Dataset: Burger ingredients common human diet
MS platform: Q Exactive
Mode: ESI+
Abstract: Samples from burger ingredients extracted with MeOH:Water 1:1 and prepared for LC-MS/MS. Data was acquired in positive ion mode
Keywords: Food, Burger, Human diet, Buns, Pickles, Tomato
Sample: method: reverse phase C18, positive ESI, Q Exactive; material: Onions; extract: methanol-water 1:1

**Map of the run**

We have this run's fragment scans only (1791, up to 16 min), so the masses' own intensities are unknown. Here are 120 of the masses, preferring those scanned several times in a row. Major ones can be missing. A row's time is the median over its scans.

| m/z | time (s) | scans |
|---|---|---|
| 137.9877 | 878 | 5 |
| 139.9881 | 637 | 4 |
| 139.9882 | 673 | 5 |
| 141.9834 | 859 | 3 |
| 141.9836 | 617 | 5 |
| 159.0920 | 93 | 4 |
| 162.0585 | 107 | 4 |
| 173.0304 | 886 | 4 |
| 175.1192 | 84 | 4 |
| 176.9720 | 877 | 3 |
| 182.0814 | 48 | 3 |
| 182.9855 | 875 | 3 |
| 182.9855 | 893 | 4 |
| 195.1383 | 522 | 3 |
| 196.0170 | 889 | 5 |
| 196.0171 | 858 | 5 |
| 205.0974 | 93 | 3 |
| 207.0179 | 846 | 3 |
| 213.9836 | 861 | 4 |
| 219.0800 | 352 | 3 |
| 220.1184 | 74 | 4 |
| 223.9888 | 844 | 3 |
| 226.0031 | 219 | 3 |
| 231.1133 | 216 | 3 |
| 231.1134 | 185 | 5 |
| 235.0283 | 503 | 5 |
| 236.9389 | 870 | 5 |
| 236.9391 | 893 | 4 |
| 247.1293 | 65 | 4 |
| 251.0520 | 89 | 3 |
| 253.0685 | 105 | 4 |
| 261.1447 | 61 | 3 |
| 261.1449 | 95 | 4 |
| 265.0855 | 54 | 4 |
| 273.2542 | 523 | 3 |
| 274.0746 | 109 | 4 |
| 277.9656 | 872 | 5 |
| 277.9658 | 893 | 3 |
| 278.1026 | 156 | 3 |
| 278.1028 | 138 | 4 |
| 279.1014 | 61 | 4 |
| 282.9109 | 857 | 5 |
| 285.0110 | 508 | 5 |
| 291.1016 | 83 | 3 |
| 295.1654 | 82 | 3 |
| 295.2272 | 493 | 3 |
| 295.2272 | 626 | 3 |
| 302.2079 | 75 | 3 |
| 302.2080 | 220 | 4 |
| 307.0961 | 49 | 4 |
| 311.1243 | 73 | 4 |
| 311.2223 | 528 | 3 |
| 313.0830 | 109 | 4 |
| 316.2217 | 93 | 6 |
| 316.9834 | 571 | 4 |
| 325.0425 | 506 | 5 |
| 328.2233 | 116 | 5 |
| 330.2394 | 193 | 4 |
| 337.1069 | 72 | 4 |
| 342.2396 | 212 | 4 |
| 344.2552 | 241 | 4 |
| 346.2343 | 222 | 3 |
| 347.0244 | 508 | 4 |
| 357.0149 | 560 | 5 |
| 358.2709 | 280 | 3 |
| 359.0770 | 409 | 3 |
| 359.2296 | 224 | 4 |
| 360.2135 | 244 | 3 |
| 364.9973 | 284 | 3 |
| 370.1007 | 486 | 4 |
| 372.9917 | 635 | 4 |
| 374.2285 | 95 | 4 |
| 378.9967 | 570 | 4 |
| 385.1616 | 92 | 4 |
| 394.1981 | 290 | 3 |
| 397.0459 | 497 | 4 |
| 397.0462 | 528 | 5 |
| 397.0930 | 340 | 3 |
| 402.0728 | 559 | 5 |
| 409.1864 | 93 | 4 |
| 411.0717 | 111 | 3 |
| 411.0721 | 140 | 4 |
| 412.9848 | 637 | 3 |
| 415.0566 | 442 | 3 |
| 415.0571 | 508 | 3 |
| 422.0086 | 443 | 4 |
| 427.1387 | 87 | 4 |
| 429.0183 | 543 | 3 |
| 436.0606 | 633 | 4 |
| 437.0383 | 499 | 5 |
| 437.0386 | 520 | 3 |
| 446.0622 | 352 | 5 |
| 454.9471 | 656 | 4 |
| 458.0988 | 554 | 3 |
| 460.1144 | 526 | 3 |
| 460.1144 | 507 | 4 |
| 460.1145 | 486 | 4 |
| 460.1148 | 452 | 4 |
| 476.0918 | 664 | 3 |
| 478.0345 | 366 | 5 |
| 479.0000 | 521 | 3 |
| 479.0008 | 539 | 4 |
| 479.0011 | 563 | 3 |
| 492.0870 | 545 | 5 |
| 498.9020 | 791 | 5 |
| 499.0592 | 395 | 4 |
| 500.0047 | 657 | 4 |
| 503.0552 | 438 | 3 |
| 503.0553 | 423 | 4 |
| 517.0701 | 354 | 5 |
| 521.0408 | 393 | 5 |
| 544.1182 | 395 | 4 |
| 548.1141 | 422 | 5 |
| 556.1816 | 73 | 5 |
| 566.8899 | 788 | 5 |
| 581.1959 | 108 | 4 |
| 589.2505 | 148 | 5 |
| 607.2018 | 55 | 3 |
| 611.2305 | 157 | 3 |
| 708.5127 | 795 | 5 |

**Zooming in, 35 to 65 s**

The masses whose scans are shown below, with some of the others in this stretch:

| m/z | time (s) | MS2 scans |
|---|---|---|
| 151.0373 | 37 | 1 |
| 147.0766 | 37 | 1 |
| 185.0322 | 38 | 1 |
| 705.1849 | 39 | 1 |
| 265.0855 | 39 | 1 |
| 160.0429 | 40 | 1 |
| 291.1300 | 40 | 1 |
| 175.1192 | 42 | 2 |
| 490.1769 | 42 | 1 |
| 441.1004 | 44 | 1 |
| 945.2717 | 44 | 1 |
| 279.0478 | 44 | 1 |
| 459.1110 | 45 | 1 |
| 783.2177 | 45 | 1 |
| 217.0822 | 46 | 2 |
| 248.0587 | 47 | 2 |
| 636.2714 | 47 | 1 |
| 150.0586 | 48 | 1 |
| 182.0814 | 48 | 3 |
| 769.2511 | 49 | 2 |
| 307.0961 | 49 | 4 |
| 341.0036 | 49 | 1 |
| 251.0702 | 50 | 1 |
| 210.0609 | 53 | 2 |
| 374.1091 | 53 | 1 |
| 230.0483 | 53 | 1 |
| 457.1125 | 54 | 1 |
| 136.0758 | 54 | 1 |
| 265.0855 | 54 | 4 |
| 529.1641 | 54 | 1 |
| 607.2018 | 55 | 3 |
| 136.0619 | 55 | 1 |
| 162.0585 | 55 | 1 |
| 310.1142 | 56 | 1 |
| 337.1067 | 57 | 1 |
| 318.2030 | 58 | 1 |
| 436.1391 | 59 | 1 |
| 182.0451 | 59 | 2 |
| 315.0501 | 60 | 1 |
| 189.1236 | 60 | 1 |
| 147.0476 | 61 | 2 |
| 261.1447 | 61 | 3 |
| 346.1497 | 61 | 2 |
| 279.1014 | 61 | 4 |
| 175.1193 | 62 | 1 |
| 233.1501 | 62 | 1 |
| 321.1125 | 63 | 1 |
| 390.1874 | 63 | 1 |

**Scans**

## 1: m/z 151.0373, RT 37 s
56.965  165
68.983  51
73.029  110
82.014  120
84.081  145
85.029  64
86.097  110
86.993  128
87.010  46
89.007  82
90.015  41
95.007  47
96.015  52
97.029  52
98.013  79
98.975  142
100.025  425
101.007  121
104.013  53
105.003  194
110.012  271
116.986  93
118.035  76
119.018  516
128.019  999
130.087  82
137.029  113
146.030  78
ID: Probably not a sample metabolite as such: magnesium adduct ion, MgC8H8Na+.

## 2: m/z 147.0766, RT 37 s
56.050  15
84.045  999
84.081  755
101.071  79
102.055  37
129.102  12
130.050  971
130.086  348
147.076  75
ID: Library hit: Glutamine; C5H10N2O3; [M+H]+; NC(=O)CCC(N)C(=O)O.
Peak assignments: 56.050: C3H6N+ (C2H5NO3 lost) | 84.045: C4H6NO+ (CH5NO2 lost) | 101.071: C4H9N2O+ (CH2O2 lost) | 102.055: C4H8NO2+ (CH3NO lost) | 130.050: C5H8NO3+ (NH3 lost) | 147.076: C5H11N2O3+ precursor

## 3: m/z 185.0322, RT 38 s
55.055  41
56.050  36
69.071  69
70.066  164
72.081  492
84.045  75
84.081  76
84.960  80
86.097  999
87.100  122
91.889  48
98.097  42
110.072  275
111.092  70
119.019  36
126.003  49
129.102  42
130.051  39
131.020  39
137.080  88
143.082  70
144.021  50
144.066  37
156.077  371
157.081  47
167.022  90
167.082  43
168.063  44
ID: Elutes with scan 2, and the two masses fit one molecule, C5H10N2O3, as [M+H]+ there and [M+K]+ here. Going by this scan only: No annotation.

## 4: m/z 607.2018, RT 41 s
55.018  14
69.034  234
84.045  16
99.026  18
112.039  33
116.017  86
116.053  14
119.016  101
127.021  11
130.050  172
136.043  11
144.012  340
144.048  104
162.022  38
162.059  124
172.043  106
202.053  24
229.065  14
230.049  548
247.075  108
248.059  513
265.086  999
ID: By mass alone: 130.050 C5H8NO3+, 69.034 C4H5O+.

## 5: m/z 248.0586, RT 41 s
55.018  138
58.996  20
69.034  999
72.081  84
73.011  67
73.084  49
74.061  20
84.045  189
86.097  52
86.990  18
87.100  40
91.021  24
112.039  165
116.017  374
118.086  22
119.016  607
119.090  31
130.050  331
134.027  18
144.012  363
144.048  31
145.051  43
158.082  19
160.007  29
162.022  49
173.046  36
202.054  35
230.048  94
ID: Losses from the precursor: C5H7NO3 to 119.016, C5H8O4 to 116.017. Tentative formulas, best first: C9H14NO5S+ 0.88. Top candidate: [M+H]+ of C9H13NO5S. Under C9H14NO5S+: fragment formulas: 230.048 C9H12NO4S+, 162.022 C5H8NO3S+, 144.012 C5H6NO2S+, 130.050 C5H8NO3+, 119.016 C4H7O2S+, 116.017 C4H6NOS+, 112.039 C5H6NO2+, 86.097 C5H12N+, 84.045 C4H6NO+, 73.011 C3H5S+, 72.081 C4H10N+, 69.034 C4H5O+, 55.018 C3H3O+.

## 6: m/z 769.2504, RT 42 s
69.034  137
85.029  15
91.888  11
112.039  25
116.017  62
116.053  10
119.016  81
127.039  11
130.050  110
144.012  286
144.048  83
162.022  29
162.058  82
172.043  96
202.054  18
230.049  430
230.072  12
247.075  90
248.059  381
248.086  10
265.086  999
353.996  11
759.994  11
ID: By mass alone: 130.050 C5H8NO3+, 69.034 C4H5O+.

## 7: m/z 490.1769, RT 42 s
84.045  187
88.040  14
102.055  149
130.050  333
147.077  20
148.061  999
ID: Probably not a sample metabolite as such: magnesium adduct ion, MgC17H30N4O11+.

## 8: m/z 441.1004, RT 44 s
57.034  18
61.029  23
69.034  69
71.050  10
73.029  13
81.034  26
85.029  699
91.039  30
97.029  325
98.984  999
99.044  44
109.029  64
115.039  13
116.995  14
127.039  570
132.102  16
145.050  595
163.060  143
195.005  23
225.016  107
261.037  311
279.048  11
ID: C12H26O15P+; most likely C12H25O15P as [M+H]+. No structure assigned.
Peak assignments: 69.034: C4H5O+ | 85.029: C4H5O2+ | 97.029: C5H5O2+ | 98.984: H4O4P+ | 99.044: C5H7O2+ | 109.029: C6H5O2+ | 127.039: C6H7O3+ | 145.050: C6H9O4+ | 163.060: C6H11O5+ | 225.016: C6H10O7P+ | 261.037: C6H14O9P+

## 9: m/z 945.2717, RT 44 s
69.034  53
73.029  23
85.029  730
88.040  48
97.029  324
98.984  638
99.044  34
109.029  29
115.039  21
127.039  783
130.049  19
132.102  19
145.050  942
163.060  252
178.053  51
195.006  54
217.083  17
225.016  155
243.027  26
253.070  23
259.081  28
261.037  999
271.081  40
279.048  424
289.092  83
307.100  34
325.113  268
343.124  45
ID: By mass alone: 145.050 C6H9O4+, 127.039 C6H7O3+, 97.029 C5H5O2+, 85.029 C4H5O2+, 69.034 C4H5O+.

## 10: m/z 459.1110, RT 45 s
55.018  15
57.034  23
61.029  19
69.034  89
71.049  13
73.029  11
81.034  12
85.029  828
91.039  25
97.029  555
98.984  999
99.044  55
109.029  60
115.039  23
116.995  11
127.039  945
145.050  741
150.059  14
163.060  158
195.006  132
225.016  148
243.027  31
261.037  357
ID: Tentative composition C12H28O16P+. This ion alone may not settle the call.
Peak assignments: 69.034: C4H5O+ | 85.029: C4H5O2+ | 97.029: C5H5O2+ | 98.984: H4O4P+ | 99.044: C5H7O2+ | 109.029: C6H5O2+ | 127.039: C6H7O3+ | 145.050: C6H9O4+ | 163.060: C6H11O5+ | 195.006: C5H8O6P+ | 225.016: C6H10O7P+ | 261.037: C6H14O9P+

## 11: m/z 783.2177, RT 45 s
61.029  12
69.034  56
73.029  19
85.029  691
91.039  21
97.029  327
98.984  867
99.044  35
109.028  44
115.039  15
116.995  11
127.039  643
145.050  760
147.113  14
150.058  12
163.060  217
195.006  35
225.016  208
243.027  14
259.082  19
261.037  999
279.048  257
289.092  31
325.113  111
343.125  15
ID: By mass alone: 163.060 C6H11O5+, 145.050 C6H9O4+, 127.039 C6H7O3+, 97.029 C5H5O2+, 85.029 C4H5O2+, 69.034 C4H5O+. Often a marker: 163.060 (hexose oxonium); isomers are possible.

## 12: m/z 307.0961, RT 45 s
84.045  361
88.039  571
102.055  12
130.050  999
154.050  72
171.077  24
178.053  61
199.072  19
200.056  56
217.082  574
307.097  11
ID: [M+H]+ of C11H18N2O6S; best candidate, uncertain: Glutamyl-S-(C3H5)-Cysteine sulfoxide, CC=C[S+]([O-])CC(NC(=O)CCC(N)C(=O)O)C(=O)O. Likely class: Carboxylic acids and derivatives.
Candidates for C11H18N2O6S [M+H]+, with the chance of each: 0.60 Glutamyl-S-(C3H5)-Cysteine sulfoxide, CC=C[S+]([O-])CC(NC(=O)CCC(N)C(=O)O)C(=O)O | 0.40 not listed
Peak assignments: 84.045: C4H6NO+ | 88.039: C3H6NO2+ | 130.050: C5H8NO3+ | 154.050: C7H8NO3+ | 178.053: C6H12NO3S+ | 200.056: C8H10NO5+ | 217.082: C8H13N2O5+ (C3H6OS lost) | 307.097: C11H19N2O6S+ precursor

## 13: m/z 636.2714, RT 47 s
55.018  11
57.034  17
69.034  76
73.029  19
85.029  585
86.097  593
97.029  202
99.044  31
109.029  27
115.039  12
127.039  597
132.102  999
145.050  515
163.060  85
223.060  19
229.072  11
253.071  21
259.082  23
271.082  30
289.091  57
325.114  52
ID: By mass alone: 163.060 C6H11O5+, 145.050 C6H9O4+, 132.102 C6H14NO2+, 127.039 C6H7O3+, 97.029 C5H5O2+, 86.097 C5H12N+, 85.029 C4H5O2+, 69.034 C4H5O+. Often a marker: 86.097 (leucine or isoleucine immonium); isomers are possible. Tentative formulas, best first: C28H48NO11P2+ 0.21.

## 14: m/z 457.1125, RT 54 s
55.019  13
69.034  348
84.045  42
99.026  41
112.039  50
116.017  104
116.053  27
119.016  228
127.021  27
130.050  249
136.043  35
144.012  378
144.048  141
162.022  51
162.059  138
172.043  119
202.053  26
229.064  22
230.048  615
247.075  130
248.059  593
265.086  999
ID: Tentative formulas, best first: C15H25N2O12S+ 0.73. Top candidate: [M+H]+ of C15H24N2O12S. Under C15H25N2O12S+: peaks explained: 265.086 C9H17N2O5S+, 248.059 C9H14NO5S+, 247.075 C9H15N2O4S+, 230.048 C9H12NO4S+, 172.043 C7H10NO2S+, 162.059 C6H12NO2S+, 162.022 C5H8NO3S+, 144.048 C6H10NOS+, 144.012 C5H6NO2S+, 130.050 C5H8NO3+, 119.016 C4H7O2S+, 116.017 C4H6NOS+, 112.039 C5H6NO2+, 99.026 C5H7S+, 84.045 C4H6NO+, 69.034 C4H5O+.

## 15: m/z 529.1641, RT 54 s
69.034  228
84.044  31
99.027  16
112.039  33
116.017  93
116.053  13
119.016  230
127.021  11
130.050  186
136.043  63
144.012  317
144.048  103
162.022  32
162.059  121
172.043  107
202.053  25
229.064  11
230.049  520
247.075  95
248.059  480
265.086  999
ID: Possibly a dimer of the ion at 265.086. By mass alone: 130.050 C5H8NO3+, 69.034 C4H5O+. Tentative formulas, best first: C26H29N2O8S+ 0.08.

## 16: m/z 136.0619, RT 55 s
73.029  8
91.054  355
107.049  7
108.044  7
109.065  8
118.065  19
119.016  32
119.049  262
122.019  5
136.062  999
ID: The ion is C5H6N5+.

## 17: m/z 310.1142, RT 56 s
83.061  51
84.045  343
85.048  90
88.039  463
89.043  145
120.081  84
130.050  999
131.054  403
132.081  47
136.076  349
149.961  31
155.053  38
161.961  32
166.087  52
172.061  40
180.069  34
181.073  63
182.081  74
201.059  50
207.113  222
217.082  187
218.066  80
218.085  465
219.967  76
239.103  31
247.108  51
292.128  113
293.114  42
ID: C11H20NO9+; most likely C11H19NO9 as [M+H]+. No structure assigned. This scan alone may not settle the call.
Candidates for C11H19NO9 [M+H]+, with the chance of each: 0.11 CC(C)C(NC(=O)C(O)C(O)C(O)C(O)C(=O)O)C(=O)O (in silico) | 0.89 not listed
Peak assignments: 84.045: C4H6NO+ | 88.039: C3H6NO2+ | 120.081: C8H10N+ | 130.050: C5H8NO3+ | 132.081: C9H10N+ | 136.076: C8H10NO+ | 166.087: C9H12NO2+ | 172.061: C7H10NO4+ | 182.081: C9H12NO3+ | 218.066: C8H12NO6+ (C3H8O3 lost)

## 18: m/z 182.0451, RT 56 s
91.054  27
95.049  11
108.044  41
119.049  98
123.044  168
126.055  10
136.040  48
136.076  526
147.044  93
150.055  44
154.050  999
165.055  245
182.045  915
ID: C8H8NO4+; most likely C8H7NO4 as [M+H]+. No structure assigned.
Candidates for C8H7NO4 [M+H]+, with the chance of each: 0.07 5-(carboxymethyl)pyridine-2-carboxylic acid, O=C(O)Cc1ccc(C(=O)O)nc1 | 0.03 5-methoxycarbonylpyridine-2-carboxylic acid, COC(=O)c1ccc(C(=O)O)nc1 | 0.90 not listed
Peak assignments: 108.044: C6H6NO+ (C2H2O3 lost) | 123.044: C7H7O2+ (CHNO2 lost) | 136.040: C7H6NO2+ (CH2O2 lost) | 154.050: C7H8NO3+ (CO lost) | 182.045: C8H8NO4+ precursor

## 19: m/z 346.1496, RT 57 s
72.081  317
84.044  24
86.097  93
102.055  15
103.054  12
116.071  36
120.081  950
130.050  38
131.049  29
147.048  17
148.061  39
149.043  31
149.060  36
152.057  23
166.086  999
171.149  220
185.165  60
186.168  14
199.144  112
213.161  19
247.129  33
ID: Losses from the precursor: C6H12O6 to 166.086. By mass alone: 171.149 C9H19N2O+, 120.081 C8H10N+, 86.097 C5H12N+, 72.081 C4H10N+. Often a marker: 120.081 (phenylalanine immonium); isomers are possible.

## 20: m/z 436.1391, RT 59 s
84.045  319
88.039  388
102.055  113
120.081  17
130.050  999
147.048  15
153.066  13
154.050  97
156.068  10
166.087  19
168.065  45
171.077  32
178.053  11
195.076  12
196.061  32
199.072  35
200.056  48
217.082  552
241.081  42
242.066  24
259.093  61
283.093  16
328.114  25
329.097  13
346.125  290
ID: C16H26N3O9S+; most likely C16H25N3O9S as [M+H]+. No structure assigned. Likely class: Carboxylic acids and derivatives.
Peak assignments: 84.045: C4H6NO+ | 88.039: C3H6NO2+ | 102.055: C4H8NO2+ | 130.050: C5H8NO3+ | 154.050: C7H8NO3+ | 168.065: C8H10NO3+ | 200.056: C8H10NO5+ | 217.082: C8H13N2O5+ | 241.081: C10H13N2O5+ | 259.093: C10H15N2O6+ | 346.125: C13H20N3O8+ (C3H6OS lost)

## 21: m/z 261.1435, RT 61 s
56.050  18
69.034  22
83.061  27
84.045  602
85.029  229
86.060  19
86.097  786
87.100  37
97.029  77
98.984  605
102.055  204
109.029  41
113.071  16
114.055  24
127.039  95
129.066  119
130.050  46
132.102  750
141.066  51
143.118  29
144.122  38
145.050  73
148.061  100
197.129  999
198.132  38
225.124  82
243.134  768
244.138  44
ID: [M+H]+ of C11H20N2O5; a weak lead is Glu-Leu, CC(C)CC(NC(=O)C(N)CCC(=O)O)C(=O)O or something close to it. Likely class: Carboxylic acids and derivatives.
Candidates for C11H20N2O5 [M+H]+, with the chance of each: 0.41 Glu-Leu, CC(C)CC(NC(=O)C(N)CCC(=O)O)C(=O)O | 0.59 not listed
Peak assignments: 84.045: C4H6NO+ | 85.029: C4H5O2+ | 86.097: C5H12N+ | 97.029: C5H5O2+ | 102.055: C4H8NO2+ | 109.029: C6H5O2+ | 127.039: C6H7O3+ | 129.066: C5H9N2O2+ | 130.050: C5H8NO3+ | 132.102: C6H14NO2+ | 141.066: C6H9N2O2+ | 145.050: C6H9O4+ | 148.061: C5H10NO4+ | 197.129: C10H17N2O2+ (CH2O2 + H2O lost) | 225.124: C11H17N2O3+ (2 H2O lost) | 243.134: C11H19N2O4+ (H2O lost)

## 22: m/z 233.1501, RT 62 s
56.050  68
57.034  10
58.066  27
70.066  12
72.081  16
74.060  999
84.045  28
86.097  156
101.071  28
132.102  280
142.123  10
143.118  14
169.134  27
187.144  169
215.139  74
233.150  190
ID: C10H21N2O4+; most likely C10H20N2O4 as [M+H]+. No structure assigned. Likely class: Carboxylic acids and derivatives.
Peak assignments: 56.050: C3H6N+ | 74.060: C3H8NO+ | 86.097: C5H12N+ | 132.102: C6H14NO2+ | 187.144: C9H19N2O2+ (CH2O2 lost) | 215.139: C10H19N2O3+ (H2O lost) | 233.150: C10H21N2O4+ precursor

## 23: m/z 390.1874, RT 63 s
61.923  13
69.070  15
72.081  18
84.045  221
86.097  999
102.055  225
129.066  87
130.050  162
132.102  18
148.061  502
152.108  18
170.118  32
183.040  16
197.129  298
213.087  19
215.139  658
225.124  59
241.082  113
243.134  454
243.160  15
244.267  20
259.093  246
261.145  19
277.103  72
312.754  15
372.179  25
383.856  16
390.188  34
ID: [M+H]+ of C16H27N3O8; a weak lead is Leu-Glu-Glu, CC(C)CC(N)C(=O)NC(CCC(=O)O)C(=O)NC(CCC(=O)O)C(=O)O or something close to it. Likely class: Polypeptides.
Candidates for C16H27N3O8 [M+H]+, with the chance of each: 0.40 Leu-Glu-Glu, CC(C)CC(N)C(=O)NC(CCC(=O)O)C(=O)NC(CCC(=O)O)C(=O)O | 0.06 Ile-Glu-Glu, CCC(C)C(N)C(=O)NC(CCC(=O)O)C(=O)NC(CCC(=O)O)C(=O)O | 0.54 not listed
Peak assignments: 84.045: C4H6NO+ | 86.097: C5H12N+ | 102.055: C4H8NO2+ | 129.066: C5H9N2O2+ | 130.050: C5H8NO3+ | 148.061: C5H10NO4+ | 197.129: C10H17N2O2+ | 215.139: C10H19N2O3+ | 225.124: C11H17N2O3+ | 241.082: C10H13N2O5+ | 243.134: C11H19N2O4+ | 259.093: C10H15N2O6+ | 277.103: C10H17N2O7+ | 390.188: C16H28N3O8+ precursor

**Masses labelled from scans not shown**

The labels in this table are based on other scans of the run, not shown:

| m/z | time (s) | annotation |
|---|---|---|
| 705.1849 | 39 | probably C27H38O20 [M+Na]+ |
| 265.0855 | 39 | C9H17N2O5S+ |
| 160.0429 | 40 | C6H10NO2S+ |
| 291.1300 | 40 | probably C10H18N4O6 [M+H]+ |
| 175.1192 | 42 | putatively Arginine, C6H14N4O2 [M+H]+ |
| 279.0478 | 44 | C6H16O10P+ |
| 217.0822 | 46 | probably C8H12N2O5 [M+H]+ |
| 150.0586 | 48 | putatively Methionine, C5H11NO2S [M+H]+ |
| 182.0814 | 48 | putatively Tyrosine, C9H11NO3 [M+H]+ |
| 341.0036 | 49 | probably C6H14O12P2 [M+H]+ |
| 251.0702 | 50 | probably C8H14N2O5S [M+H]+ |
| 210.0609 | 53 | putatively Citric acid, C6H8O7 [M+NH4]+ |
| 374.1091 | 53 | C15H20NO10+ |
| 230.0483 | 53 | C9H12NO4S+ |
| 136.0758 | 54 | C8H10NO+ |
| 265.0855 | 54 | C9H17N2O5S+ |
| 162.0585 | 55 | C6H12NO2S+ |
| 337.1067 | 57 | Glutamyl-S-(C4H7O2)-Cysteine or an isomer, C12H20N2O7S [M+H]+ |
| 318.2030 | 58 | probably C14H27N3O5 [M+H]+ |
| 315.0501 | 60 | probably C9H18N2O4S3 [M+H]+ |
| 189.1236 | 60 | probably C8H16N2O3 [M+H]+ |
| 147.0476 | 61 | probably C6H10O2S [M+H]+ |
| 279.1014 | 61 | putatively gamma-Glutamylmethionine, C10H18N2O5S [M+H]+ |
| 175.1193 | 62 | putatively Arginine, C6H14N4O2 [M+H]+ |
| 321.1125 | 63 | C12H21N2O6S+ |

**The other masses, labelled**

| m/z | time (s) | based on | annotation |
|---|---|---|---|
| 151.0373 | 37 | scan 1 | probably a magnesium adduct ion |
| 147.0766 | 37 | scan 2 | putatively Glutamine, C5H10N2O3 [M+H]+ |
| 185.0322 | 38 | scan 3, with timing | probably [M+K]+ of the molecule that gives 147.0766 (putatively Glutamine) |
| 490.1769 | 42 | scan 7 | probably a magnesium adduct ion |
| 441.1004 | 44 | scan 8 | probably C12H25O15P [M+H]+ |
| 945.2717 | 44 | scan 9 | unassigned |
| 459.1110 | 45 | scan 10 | tentatively C12H28O16P+ |
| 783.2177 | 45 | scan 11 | unassigned |
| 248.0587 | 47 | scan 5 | unassigned |
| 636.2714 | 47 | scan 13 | unassigned |
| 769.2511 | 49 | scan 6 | unassigned |
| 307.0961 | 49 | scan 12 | tentatively Glutamyl-S-(C3H5)-Cysteine sulfoxide, C11H18N2O6S [M+H]+ |
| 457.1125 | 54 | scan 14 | unassigned |
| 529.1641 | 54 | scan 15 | unassigned |
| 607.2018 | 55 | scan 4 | unassigned |
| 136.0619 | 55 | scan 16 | probably C5H6N5+ |
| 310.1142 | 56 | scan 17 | probably C11H19NO9 [M+H]+ |
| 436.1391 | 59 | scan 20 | probably C16H25N3O9S [M+H]+ |
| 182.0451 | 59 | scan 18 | probably C8H7NO4 [M+H]+ |
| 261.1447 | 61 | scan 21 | tentatively Glu-Leu or an isomer, C11H20N2O5 [M+H]+ |
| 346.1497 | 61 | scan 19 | unassigned |
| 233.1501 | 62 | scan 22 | probably C10H20N2O4 [M+H]+ |
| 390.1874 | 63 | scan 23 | tentatively Leu-Glu-Glu or an isomer, C16H27N3O8 [M+H]+ |

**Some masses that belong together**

- At 37 s, 2 masses probably come from one molecule, putatively Glutamine (C5H10N2O3): 147.0766 [M+H]+ and 185.0322 [M+K]+.